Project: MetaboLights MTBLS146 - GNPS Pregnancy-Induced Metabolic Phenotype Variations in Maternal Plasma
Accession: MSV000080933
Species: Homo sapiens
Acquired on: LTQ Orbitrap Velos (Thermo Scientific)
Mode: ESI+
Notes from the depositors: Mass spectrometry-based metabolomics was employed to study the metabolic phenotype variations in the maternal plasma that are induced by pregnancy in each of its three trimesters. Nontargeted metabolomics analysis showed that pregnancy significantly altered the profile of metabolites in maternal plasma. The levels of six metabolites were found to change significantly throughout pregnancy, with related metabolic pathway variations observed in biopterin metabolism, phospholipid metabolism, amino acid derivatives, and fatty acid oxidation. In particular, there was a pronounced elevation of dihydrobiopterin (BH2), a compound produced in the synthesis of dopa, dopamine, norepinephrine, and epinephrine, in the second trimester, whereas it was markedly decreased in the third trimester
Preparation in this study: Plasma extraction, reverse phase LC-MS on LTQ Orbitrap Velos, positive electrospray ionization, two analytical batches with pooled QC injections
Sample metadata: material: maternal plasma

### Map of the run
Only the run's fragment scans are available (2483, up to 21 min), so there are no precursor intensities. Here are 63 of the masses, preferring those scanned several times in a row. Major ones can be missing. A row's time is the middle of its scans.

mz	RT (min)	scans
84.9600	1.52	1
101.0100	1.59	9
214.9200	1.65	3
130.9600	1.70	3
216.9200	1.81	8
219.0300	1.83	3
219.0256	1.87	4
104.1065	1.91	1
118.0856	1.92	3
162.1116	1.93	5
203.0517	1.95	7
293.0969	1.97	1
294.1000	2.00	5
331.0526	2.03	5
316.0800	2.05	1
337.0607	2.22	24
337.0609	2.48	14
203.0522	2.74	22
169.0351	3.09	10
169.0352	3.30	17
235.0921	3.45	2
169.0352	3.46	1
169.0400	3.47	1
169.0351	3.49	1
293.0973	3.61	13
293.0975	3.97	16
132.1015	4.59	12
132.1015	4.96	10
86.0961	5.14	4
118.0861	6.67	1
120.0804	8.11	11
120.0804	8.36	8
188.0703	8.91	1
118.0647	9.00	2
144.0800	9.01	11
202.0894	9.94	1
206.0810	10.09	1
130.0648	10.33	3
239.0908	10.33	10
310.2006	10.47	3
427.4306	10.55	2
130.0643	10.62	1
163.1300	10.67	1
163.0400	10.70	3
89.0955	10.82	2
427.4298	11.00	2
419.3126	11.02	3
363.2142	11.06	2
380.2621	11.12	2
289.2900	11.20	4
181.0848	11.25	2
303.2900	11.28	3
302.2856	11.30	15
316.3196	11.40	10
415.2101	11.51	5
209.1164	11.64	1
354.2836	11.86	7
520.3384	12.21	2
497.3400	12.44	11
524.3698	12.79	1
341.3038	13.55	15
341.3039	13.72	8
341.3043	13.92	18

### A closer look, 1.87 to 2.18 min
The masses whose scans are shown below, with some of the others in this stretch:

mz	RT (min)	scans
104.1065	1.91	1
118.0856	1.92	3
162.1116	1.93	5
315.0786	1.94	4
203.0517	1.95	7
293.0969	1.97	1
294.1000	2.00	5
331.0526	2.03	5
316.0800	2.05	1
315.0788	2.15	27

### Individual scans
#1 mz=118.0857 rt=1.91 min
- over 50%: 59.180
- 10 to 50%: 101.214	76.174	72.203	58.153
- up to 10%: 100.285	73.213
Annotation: Ion formula probably C5H12NO2+. A better scan would help confirm this. Some main peaks are unassigned, so the spectrum may be mixed.

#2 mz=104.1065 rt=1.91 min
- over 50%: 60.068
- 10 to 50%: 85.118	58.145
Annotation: The ion is C5H14NO+. A better scan would help confirm this. Some main peaks are unassigned, so the spectrum may be mixed.

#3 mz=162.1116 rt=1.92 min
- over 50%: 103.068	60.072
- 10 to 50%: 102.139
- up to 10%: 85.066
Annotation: Ion formula probably C7H16NO3+. A better scan would help confirm this. Some main peaks are unassigned, so the spectrum may be mixed.

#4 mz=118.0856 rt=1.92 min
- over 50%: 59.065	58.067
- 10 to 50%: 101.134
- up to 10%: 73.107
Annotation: The ion is C5H12NO2+. A better scan would help confirm this. Some main peaks are unassigned, so the spectrum may be mixed.

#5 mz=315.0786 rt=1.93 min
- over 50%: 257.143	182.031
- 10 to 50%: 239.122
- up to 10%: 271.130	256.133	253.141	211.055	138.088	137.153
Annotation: Ion formula probably C10H16N2NaO8+. A better scan would help confirm this. Some main peaks are unassigned, so the spectrum may be mixed.

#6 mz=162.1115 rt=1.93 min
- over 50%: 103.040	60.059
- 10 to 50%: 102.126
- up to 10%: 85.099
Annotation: Ion formula probably C7H16NO3+. A better scan would help confirm this. (p = 0.77).
Fragment ions:
- m/z 103.040 C4H7O3+ loss of C3H9N

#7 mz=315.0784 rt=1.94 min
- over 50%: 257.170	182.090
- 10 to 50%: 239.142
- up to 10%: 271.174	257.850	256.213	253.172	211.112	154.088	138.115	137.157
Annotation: Ion formula probably C10H16N2NaO8+. A better scan would help confirm this. Some main peaks are unassigned, so the spectrum may be mixed.

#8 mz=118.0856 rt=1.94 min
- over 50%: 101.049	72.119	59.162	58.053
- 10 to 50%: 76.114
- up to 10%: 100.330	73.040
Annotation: Ion formula probably C5H12NO2+. A better scan would help confirm this. Some main peaks are unassigned, so the spectrum may be mixed.

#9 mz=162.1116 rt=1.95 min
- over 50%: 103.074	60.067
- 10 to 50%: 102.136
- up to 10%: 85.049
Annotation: The ion is C7H16NO3+. A better scan would help confirm this. Some main peaks are unassigned, so the spectrum may be mixed.

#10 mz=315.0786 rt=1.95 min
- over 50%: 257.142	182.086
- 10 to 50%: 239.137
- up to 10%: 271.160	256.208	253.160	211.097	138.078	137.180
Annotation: Ion formula probably C10H16N2NaO8+. A better scan would help confirm this. Some main peaks are unassigned, so the spectrum may be mixed.

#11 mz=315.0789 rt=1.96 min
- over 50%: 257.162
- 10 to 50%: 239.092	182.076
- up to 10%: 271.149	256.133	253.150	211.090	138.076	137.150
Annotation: The ion is C10H16N2NaO8+. A better scan would help confirm this. Some main peaks are unassigned, so the spectrum may be mixed.

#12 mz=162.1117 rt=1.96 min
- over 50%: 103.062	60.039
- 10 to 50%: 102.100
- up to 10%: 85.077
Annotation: Ion formula probably C7H16NO3+. A better scan would help confirm this. Some main peaks are unassigned, so the spectrum may be mixed.

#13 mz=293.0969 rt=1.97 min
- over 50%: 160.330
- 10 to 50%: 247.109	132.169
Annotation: The ion is C10H17N2O8+. A better scan would help confirm this. Some main peaks are unassigned, so the spectrum may be mixed.

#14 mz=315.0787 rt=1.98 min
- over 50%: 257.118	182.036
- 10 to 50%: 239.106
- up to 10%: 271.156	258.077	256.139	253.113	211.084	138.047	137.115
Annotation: Ion formula probably C10H16N2NaO8+. A better scan would help confirm this. Some main peaks are unassigned, so the spectrum may be mixed.

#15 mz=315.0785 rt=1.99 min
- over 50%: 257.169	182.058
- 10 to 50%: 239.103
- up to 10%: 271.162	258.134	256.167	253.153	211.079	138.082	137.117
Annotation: The ion is C10H16N2NaO8+. A better scan would help confirm this. Some main peaks are unassigned, so the spectrum may be mixed.

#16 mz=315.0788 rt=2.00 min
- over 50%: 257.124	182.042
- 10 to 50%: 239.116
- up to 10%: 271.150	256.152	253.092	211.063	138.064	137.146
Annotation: Ion formula probably C10H16N2NaO8+. A better scan would help confirm this. Some main peaks are unassigned, so the spectrum may be mixed.

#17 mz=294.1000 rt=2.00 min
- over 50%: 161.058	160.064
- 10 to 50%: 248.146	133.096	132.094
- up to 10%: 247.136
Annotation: Ion formula probably C10H17N2O8+. The selected precursor is its M+1 isotope peak.

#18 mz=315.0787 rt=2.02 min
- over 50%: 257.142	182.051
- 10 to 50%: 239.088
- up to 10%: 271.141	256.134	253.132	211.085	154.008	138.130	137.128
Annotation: The ion is C10H16N2NaO8+. A better scan would help confirm this. Some main peaks are unassigned, so the spectrum may be mixed.

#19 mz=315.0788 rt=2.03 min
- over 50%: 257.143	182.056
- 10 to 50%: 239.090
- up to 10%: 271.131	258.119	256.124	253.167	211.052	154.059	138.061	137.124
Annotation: Ion formula probably C10H16N2NaO8+. A better scan would help confirm this. Some main peaks are unassigned, so the spectrum may be mixed.

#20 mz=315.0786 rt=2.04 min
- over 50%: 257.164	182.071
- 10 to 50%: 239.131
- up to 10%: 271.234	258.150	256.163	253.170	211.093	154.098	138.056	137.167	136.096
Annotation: Ion formula probably C10H16N2NaO8+. A better scan would help confirm this. Some main peaks are unassigned, so the spectrum may be mixed.

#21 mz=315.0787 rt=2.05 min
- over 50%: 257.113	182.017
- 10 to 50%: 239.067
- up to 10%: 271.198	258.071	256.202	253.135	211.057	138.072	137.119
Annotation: Ion formula probably C10H16N2NaO8+. A better scan would help confirm this. Some main peaks are unassigned, so the spectrum may be mixed.

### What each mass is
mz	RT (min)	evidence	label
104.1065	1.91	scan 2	probably C5H14NO+ (the spectrum may be mixed)
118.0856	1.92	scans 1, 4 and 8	tentatively C5H12NO2+ (the spectrum may be mixed)
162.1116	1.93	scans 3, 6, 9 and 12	tentatively C7H16NO3+ (the spectrum may be mixed)
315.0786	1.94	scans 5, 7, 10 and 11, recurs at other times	tentatively C10H16N2NaO8+ (the spectrum may be mixed) (perhaps background, or a peak's tail)
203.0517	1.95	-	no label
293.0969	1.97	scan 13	probably C10H17N2O8+ (the spectrum may be mixed)
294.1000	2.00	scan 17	perhaps an isotope peak of C10H17N2O8+
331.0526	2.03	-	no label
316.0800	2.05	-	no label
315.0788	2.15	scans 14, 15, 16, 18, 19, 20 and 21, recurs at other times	tentatively C10H16N2NaO8+ (the spectrum may be mixed) (perhaps background, or a peak's tail)